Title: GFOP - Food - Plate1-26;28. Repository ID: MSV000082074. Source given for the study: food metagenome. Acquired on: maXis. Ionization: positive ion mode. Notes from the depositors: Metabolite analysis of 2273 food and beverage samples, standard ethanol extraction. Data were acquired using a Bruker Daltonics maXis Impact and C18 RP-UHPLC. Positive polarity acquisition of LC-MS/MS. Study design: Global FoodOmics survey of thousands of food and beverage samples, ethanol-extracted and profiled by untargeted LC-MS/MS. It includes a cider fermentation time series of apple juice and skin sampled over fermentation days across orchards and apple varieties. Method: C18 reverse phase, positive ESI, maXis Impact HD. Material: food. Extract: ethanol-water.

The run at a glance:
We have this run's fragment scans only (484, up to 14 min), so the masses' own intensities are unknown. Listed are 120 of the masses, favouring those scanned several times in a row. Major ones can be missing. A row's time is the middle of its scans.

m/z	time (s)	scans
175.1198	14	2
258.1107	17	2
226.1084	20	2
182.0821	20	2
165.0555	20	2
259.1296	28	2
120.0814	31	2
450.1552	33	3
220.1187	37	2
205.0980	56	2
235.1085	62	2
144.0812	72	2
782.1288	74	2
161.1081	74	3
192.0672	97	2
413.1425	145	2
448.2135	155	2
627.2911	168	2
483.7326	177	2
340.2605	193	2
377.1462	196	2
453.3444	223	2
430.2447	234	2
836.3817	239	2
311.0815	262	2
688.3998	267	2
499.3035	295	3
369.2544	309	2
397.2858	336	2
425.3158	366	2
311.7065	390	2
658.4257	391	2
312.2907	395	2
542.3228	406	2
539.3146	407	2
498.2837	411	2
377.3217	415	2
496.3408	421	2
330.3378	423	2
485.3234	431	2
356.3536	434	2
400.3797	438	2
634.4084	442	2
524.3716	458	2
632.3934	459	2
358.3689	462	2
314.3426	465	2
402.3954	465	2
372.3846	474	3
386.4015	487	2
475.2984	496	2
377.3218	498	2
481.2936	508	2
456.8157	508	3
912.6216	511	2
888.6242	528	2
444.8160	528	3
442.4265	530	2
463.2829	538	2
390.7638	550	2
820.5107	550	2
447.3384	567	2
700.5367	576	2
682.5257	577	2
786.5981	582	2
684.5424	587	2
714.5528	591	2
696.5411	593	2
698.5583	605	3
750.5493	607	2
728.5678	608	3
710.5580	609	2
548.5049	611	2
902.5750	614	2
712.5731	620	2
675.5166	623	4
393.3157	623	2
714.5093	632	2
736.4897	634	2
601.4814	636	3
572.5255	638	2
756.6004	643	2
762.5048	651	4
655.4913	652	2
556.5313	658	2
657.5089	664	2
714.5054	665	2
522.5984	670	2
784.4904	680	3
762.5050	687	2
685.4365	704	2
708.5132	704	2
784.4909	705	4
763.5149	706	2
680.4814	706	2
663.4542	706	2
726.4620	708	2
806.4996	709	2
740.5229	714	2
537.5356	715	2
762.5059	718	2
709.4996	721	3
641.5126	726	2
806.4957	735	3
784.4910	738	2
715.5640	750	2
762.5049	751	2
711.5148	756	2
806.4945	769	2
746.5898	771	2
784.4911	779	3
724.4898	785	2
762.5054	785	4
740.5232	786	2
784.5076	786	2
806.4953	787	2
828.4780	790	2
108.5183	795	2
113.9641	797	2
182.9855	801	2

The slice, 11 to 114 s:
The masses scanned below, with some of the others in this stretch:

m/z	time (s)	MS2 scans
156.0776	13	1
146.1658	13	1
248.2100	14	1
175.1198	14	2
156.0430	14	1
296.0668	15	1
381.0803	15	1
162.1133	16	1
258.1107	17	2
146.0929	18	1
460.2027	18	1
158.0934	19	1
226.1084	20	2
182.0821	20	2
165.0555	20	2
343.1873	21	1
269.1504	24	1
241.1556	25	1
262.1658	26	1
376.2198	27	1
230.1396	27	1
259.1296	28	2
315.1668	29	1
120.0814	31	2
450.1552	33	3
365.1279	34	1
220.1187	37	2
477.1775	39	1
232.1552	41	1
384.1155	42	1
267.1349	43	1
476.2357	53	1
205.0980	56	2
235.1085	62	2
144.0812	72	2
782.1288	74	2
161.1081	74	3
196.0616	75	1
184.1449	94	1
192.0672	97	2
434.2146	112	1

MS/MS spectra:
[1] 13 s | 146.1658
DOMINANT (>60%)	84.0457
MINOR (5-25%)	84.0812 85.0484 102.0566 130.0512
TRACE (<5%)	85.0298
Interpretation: Composition C7H20N3+; not identified further. Some main peaks are unassigned, so the spectrum may be mixed.

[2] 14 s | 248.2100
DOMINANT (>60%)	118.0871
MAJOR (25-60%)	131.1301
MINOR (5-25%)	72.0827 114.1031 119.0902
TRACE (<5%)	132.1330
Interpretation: By mass alone: 131.1301 C5H15N4+.

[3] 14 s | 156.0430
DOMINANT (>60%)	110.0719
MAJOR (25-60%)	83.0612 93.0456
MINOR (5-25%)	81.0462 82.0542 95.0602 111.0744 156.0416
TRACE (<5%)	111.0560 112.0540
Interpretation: By mass alone: 95.0602 C5H7N2+, 81.0462 C4H5N2+.

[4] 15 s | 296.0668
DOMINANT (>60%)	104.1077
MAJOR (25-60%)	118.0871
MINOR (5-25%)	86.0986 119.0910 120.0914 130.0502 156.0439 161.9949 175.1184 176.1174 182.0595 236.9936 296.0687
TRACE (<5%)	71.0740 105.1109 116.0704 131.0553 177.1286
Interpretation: [M+K]+ of C8H20NO6P; best candidate, uncertain: Glycero-3-phosphocholine, C[N+](C)(C)CCOP(=O)([O-])OCC(O)CO. (p = 0.56). Likely class: Glycerophospholipids.
Assigned peaks:
- 104.1077 C5H14NO+
- 118.0871 C5H12NO2+
- 130.0502 C5H8NO3+
- 236.9936 C5H11KO6P+ loss of C3H9N
- 296.0687 C8H20KNO6P+ precursor
Structure candidates for C8H20NO6P [M+K]+, most likely first:
- Glycero-3-phosphocholine, C[N+](C)(C)CCOP(=O)([O-])OCC(O)CO (0.56)
- something else (0.44)

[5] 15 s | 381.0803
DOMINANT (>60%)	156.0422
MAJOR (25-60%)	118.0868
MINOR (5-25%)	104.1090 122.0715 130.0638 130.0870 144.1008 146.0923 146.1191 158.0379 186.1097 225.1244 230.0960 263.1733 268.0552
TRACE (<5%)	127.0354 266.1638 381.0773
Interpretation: Tentative composition C15H18NaO10+. This scan alone may not settle the call. (p = 0.84).
Assigned peaks:
- 156.0422 C7H8O4+•
- 381.0773 C15H18NaO10+ precursor

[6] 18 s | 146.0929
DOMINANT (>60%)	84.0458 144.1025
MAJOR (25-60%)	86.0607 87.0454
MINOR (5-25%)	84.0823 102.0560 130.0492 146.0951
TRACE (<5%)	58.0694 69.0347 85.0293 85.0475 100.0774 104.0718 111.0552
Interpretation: C5H12N3O2+; most likely C5H11N3O2 as [M+H]+. No structure assigned. (p = 0.94). Likely class: Carboxylic acids and derivatives.
Assigned peaks:
- 84.0458 C4H6NO+ loss of CH6N2O
- 86.0607 C4H8NO+ loss of CH4N2O
- 87.0454 C4H7O2+ loss of CH5N3
- 102.0560 C4H8NO2+ loss of CH4N2
- 111.0552 C5H7N2O+ loss of H2O + NH3
Structure candidates for C5H11N3O2 [M+H]+, most likely first:
- 4-guanidinobutanoic acid, NC(N)=NCCCC(=O)O (0.38)
- something else (0.62)

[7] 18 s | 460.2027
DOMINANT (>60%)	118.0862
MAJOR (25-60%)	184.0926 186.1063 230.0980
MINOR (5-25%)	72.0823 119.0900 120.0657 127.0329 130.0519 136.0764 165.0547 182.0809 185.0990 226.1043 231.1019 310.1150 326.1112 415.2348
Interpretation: By mass alone: 120.0657 C4H10NO3+, 118.0862 C5H12NO2+.

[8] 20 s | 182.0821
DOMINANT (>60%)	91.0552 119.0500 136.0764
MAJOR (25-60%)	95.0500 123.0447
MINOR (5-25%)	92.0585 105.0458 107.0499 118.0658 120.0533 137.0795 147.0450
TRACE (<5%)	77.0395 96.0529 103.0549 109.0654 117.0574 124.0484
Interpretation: Neutral formula C9H11NO3 ([M+H]+); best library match Tyrosine, SMILES NC(Cc1ccc(O)cc1)C(=O)O. (Organic acids and derivatives / Carboxylic acids and derivatives).
Assigned peaks:
- 77.0395 C6H5+ phenyl
- 91.0552 C7H7+ benzyl/tropylium
- 95.0500 C6H7O+ loss of C3H5NO2
- 103.0549 C8H7+ loss of CH5NO3
- 107.0499 C7H7O+ hydroxybenzyl
- 109.0654 C7H9O+ loss of C2H3NO2
- 118.0658 C8H8N+ loss of CH2O2 + H2O
- 119.0500 C8H7O+ loss of CH5NO2
- 123.0447 C7H7O2+ loss of C2H5NO
- 136.0764 C8H10NO+ tyrosine immonium
- 147.0450 C9H7O2+ loss of H2O + NH3

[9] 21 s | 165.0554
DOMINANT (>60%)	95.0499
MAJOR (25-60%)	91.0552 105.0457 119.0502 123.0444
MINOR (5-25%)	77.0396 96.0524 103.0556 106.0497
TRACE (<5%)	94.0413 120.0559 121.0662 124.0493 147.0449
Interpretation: Appears at about the same time as scan 8, and the two masses fit one molecule, C9H11NO3, as [M+H]+ there and [M+H-NH3]+ here. So this ion is probably C9H9O3+.
Assigned peaks:
- 77.0396 C6H5+ loss of C3H4O3
- 91.0552 C7H7+ loss of C2H2O3
- 95.0499 C6H7O+ loss of C3H2O2
- 103.0556 C8H7+ loss of CH2O3
- 119.0502 C8H7O+ loss of CH2O2
- 123.0444 C7H7O2+ loss of C2H2O

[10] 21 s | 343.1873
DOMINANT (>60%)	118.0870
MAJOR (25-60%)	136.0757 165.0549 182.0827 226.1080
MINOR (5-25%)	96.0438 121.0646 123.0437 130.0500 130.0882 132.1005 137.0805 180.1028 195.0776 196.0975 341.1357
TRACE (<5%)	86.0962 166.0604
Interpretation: Tentative composition C16H27N2O6+. (p = 0.77).
Assigned peaks:
- 86.0962 C5H12N+
- 118.0870 C5H12NO2+
- 121.0646 C8H9O+
- 130.0500 C5H8NO3+
- 136.0757 C8H10NO+
- 165.0549 C9H9O3+
- 180.1028 C10H14NO2+
- 182.0827 C9H12NO3+
- 195.0776 C9H11N2O3+
- 196.0975 C10H14NO3+
- 226.1080 C11H16NO4+

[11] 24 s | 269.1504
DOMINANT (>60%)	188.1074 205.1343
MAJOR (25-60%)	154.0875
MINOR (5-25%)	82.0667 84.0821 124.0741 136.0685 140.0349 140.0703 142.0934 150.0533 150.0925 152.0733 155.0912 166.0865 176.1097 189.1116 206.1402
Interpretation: Tentative composition C13H21N2O4+. (p = 0.55).
Assigned peaks:
- 82.0667 C5H8N+
- 84.0821 C5H10N+
- 140.0349 C6H6NO3+
- 150.0925 C9H12NO+
- 154.0875 C8H12NO2+
- 166.0865 C9H12NO2+
- 188.1074 C12H14NO+
- 205.1343 C12H17N2O+ loss of CH2O2 + H2O
Structure candidates for C13H20N2O4 [M+H]+, most likely first:
- Dihydroxymelphalan, NC(Cc1ccc(N(CCO)CCO)cc1)C(=O)O (0.13)
- something else (0.87)

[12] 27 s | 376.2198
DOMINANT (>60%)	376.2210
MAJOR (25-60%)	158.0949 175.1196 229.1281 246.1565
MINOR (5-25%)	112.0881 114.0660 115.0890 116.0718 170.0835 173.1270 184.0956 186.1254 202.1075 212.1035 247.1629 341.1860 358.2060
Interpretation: Tentative composition C15H30N5O6+. (p = 0.51).
Assigned peaks:
- 112.0881 C5H10N3+
- 114.0660 C4H8N3O+
- 116.0718 C5H10NO2+
- 175.1196 C6H15N4O2+
- 184.0956 C7H12N4O2+•
- 186.1254 C8H16N3O2+
- 212.1035 C9H14N3O3+
- 246.1565 C9H20N5O3+
- 341.1860 C15H25N4O5+ loss of H2O + NH3
- 376.2210 C15H30N5O6+ precursor

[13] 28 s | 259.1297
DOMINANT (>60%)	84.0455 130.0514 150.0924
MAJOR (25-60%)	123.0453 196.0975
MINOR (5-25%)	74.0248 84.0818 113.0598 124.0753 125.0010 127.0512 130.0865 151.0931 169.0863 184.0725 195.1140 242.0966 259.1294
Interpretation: C11H19N2O5+; most likely C11H18N2O5 as [M+H]+. No structure assigned. (p = 0.96). Likely class: Carboxylic acids and derivatives.
Assigned peaks:
- 74.0248 C2H4NO2+
- 84.0455 C4H6NO+
- 84.0818 C5H10N+
- 113.0598 C6H9O2+
- 123.0453 C7H7O2+
- 124.0753 C7H10NO+
- 127.0512 C5H7N2O2+
- 130.0514 C5H8NO3+
- 130.0865 C6H12NO2+
- 150.0924 C9H12NO+
- 169.0863 C9H13O3+ loss of C2H6N2O2
- 195.1140 C10H15N2O2+ loss of CH2O2 + H2O
- 196.0975 C10H14NO3+ loss of CH5NO2
- 259.1294 C11H19N2O5+ precursor
Structure candidates for C11H18N2O5 [M+H]+, most likely first:
- C=C(C)CC(NC(=O)CCC(N)C(=O)O)C(=O)O (in silico) (0.13)
- CC=CCC(NC(=O)CCC(N)C(=O)O)C(=O)O (in silico) (0.03)
- something else (0.84)

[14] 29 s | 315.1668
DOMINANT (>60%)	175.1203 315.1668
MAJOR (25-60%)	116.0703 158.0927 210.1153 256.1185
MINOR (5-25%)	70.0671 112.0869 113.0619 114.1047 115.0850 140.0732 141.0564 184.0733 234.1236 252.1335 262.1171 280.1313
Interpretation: C13H23N4O5+; most likely C13H22N4O5 as [M+H]+. No structure assigned. (p = 0.80). Likely class: Carboxylic acids and derivatives.
Assigned peaks:
- 112.0869 C5H10N3+
- 141.0564 C7H9O3+
- 158.0927 C6H12N3O2+
- 175.1203 C6H15N4O2+
- 234.1236 C12H16N3O2+
- 256.1185 C12H18NO5+ loss of CH5N3
- 280.1313 C13H18N3O4+ loss of H2O + NH3
- 315.1668 C13H23N4O5+ precursor

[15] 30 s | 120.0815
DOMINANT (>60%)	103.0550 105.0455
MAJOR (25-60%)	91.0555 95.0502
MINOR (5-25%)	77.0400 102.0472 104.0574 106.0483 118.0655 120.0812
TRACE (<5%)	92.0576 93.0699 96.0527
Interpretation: Composition C8H10N+; not identified further. (p = 1.00).
Assigned peaks:
- 77.0400 C6H5+ loss of C2H5N
- 91.0555 C7H7+ loss of CH3N
- 93.0699 C7H9+ loss of HCN
- 103.0550 C8H7+ loss of NH3
- 120.0812 C8H10N+ precursor

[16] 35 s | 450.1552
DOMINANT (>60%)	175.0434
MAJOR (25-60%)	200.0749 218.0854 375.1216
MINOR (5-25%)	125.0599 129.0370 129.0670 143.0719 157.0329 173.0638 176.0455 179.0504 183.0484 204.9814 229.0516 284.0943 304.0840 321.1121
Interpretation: Losses from the precursor: C5H7NO3 to 321.1121. By mass alone: 143.0719 C7H11O3+.

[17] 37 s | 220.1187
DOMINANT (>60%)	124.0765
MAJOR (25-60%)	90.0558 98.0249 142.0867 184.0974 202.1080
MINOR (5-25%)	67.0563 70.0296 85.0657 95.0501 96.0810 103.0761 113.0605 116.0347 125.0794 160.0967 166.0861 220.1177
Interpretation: Level 3: C9H17NO5 | [M+H]+ | pantothenic acid or isomer | CC(C)(CO)C(O)C(=O)NCCC(=O)O. Belongs to Organic oxygen compounds > Organooxygen compounds.
Assigned peaks:
- 70.0296 C3H4NO+
- 85.0657 C5H9O+
- 90.0558 C3H8NO2+
- 95.0501 C6H7O+
- 96.0810 C6H10N+
- 98.0249 C4H4NO2+
- 103.0761 C5H11O2+
- 113.0605 C6H9O2+
- 116.0347 C4H6NO3+
- 124.0765 C7H10NO+
- 142.0867 C7H12NO2+ loss of C2H6O3
- 160.0967 C7H14NO3+ loss of C2H4O2
- 184.0974 C9H14NO3+ loss of 2 H2O
- 202.1080 C9H16NO4+ loss of H2O
- 220.1177 C9H18NO5+ precursor

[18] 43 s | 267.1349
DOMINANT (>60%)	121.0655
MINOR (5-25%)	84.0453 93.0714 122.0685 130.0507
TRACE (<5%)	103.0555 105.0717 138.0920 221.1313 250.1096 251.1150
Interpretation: Likely gamma-glutamyltyramine, NC(CCC(=O)NCCc1ccc(O)cc1)C(=O)O (C13H18N2O4, [M+H]+). (p = 0.70). Likely class: Carboxylic acids and derivatives.
Assigned peaks:
- 84.0453 C4H6NO+
- 93.0714 C7H9+
- 103.0555 C8H7+
- 121.0655 C8H9O+
- 130.0507 C5H8NO3+
- 138.0920 C8H12NO+
- 250.1096 C13H16NO4+ loss of NH3
Structure candidates for C13H18N2O4 [M+H]+, most likely first:
- gamma-glutamyltyramine, NC(CCC(=O)NCCc1ccc(O)cc1)C(=O)O (0.70)
- NC(=O)CCC(NCCc1ccc(O)cc1)C(=O)O (0.03)
- something else (0.27)

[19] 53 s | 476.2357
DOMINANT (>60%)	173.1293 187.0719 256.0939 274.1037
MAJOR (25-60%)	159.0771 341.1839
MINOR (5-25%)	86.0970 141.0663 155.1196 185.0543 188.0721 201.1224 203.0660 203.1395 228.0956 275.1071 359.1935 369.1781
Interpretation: By mass alone: 159.0771 C6H11N2O3+, 155.1196 C8H15N2O+, 141.0663 C6H9N2O2+, 86.0970 C5H12N+. Often a marker: 86.0970 (leucine or isoleucine immonium); isomers are possible.

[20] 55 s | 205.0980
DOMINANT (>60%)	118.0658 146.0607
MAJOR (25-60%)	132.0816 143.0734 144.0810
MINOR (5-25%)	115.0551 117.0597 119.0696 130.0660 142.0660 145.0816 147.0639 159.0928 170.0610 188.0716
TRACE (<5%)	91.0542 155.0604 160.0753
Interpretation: Putatively Tryptophan (C11H12N2O2, [M+H]+): c1ccc2[nH]cc(CC(N)C(=O)O)c2c1. Compound class: Organoheterocyclic compounds > Indoles and derivatives.
Assigned peaks:
- 91.0542 C7H7+
- 115.0551 C9H7+ loss of C2H6N2O2
- 118.0658 C8H8N+ loss of C3H5NO2
- 130.0660 C9H8N+ indolylmethyl (quinolinium)
- 132.0816 C9H10N+ loss of C2H3NO2
- 142.0660 C10H8N+ loss of CH5NO2
- 143.0734 C10H9N+•
- 144.0810 C10H10N+ loss of CH3NO2
- 146.0607 C9H8NO+ loss of C2H5NO
- 159.0928 C10H11N2+ tryptophan immonium
- 170.0610 C11H8NO+ loss of H2O + NH3
- 188.0716 C11H10NO2+ loss of NH3

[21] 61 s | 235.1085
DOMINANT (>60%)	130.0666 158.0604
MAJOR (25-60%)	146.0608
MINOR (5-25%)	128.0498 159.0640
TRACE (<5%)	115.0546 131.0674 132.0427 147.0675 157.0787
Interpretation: [M+H]+ of C12H14N2O3; best candidate, uncertain: Bacilsubteramide A, CC(=O)NCCC1(O)C(=O)Nc2ccccc21. (p = 0.66). Likely class: Indoles and derivatives.
Assigned peaks:
- 128.0498 C9H6N+
- 130.0666 C9H8N+
- 146.0608 C9H8NO+ loss of C3H7NO2
- 158.0604 C10H8NO+ loss of C2H7NO2
Structure candidates for C12H14N2O3 [M+H]+, most likely first:
- Bacilsubteramide A, CC(=O)NCCC1(O)C(=O)Nc2ccccc21 (0.66)
- something else (0.34)

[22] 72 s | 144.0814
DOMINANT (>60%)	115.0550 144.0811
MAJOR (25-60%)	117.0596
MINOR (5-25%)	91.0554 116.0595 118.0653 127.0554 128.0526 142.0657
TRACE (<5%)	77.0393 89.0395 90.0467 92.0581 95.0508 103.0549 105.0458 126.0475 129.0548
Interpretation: Composition C10H10N+; not identified further.

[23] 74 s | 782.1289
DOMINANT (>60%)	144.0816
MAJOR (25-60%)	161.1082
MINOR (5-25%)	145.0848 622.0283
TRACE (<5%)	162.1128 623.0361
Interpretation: By mass alone: 161.1082 C10H13N2+, 144.0816 C10H10N+.

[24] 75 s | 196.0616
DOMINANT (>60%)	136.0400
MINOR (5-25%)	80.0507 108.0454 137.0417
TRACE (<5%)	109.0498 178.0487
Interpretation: Likely N-Acetyl Mesalazine, CC(=O)Nc1ccc(O)c(C(=O)O)c1 (C9H9NO4, [M+H]+). (p = 0.85). Likely class: Benzene and substituted derivatives.
Assigned peaks:
- 80.0507 C5H6N+
- 108.0454 C6H6NO+ loss of C3H4O3
- 136.0400 C7H6NO2+ loss of C2H4O2
Structure candidates for C9H9NO4 [M+H]+, most likely first:
- N-Acetyl Mesalazine, CC(=O)Nc1ccc(O)c(C(=O)O)c1 (0.85)
- something else (0.15)

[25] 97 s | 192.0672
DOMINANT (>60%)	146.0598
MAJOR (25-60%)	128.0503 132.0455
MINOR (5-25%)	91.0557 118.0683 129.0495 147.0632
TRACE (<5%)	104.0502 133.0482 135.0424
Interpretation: Level 2: (2-oxo-2,3-dihydro-1H-indol-3-yl)acetic acid | C10H9NO3 | [M+H]+ | O=C(O)CC1C(O)=Nc2ccccc21 The spectrum does not separate it from 2-oxo-1,2,3,4-tetrahydroquinoline-4-carboxylic acid (O=C1CC(C(=O)O)c2ccccc2N1). Class: Indoles and derivatives.
Assigned peaks:
- 91.0557 C7H7+
- 104.0502 C7H6N+ loss of C3H4O3
- 128.0503 C9H6N+ loss of CH2O2 + H2O
- 132.0455 C8H6NO+ loss of C2H4O2

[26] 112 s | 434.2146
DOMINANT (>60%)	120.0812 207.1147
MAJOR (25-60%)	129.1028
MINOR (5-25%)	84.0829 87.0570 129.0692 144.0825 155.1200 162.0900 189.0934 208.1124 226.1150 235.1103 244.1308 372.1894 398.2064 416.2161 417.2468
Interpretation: By mass alone: 144.0825 C10H10N+, 120.0812 C8H10N+. Often a marker: 120.0812 (phenylalanine immonium); isomers are possible.

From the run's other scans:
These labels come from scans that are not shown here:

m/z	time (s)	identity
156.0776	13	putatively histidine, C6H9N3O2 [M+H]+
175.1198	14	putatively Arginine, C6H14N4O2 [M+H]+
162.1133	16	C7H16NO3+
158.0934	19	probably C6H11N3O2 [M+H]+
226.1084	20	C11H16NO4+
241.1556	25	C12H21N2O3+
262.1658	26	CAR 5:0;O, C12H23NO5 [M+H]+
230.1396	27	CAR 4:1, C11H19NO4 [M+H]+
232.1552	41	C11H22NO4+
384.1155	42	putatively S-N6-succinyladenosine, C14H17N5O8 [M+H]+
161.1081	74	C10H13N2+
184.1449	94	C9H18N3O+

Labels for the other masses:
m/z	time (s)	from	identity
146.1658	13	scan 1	probably C7H20N3+ (the spectrum may be mixed)
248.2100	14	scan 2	unassigned
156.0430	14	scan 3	unassigned
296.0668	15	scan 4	tentatively Glycero-3-phosphocholine, C8H20NO6P [M+K]+
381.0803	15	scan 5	tentatively C15H18NaO10+
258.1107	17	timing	probably [M+H]+ of the molecule that gives 296.0668 (tentatively Glycero-3-phosphocholine)
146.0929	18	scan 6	probably C5H11N3O2 [M+H]+
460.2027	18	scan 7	unassigned
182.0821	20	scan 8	putatively Tyrosine, C9H11NO3 [M+H]+
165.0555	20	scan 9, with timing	probably [M+H-NH3]+ of the molecule that gives 182.0821 (putatively Tyrosine)
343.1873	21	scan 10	tentatively C16H27N2O6+
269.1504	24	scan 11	tentatively C13H21N2O4+
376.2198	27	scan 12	tentatively C15H30N5O6+
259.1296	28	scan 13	probably C11H18N2O5 [M+H]+
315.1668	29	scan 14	probably C13H22N4O5 [M+H]+
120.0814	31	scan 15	C8H10N+
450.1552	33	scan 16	unassigned
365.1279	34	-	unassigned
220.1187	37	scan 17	tentatively pantothenic acid or an isomer, C9H17NO5 [M+H]+
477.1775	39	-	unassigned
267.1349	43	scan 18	likely gamma-glutamyltyramine, C13H18N2O4 [M+H]+
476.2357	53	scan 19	unassigned
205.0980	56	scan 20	putatively Tryptophan, C11H12N2O2 [M+H]+
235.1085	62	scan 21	tentatively Bacilsubteramide A, C12H14N2O3 [M+H]+
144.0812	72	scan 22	probably C10H10N+
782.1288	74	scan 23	unassigned
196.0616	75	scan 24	likely N-Acetyl Mesalazine, C9H9NO4 [M+H]+
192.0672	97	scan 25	putatively (2-oxo-2,3-dihydro-1H-indol-3-yl)acetic acid or an isomer, C10H9NO3 [M+H]+
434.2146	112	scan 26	unassigned

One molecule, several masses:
- At 15 s, 2 masses probably come from one molecule, tentatively Glycero-3-phosphocholine (C8H20NO6P): 296.0668 [M+K]+ and 258.1107 [M+H]+.
- At 20 s, 2 masses probably come from one molecule, putatively Tyrosine (C9H11NO3): 182.0821 [M+H]+ and 165.0555 [M+H-NH3]+.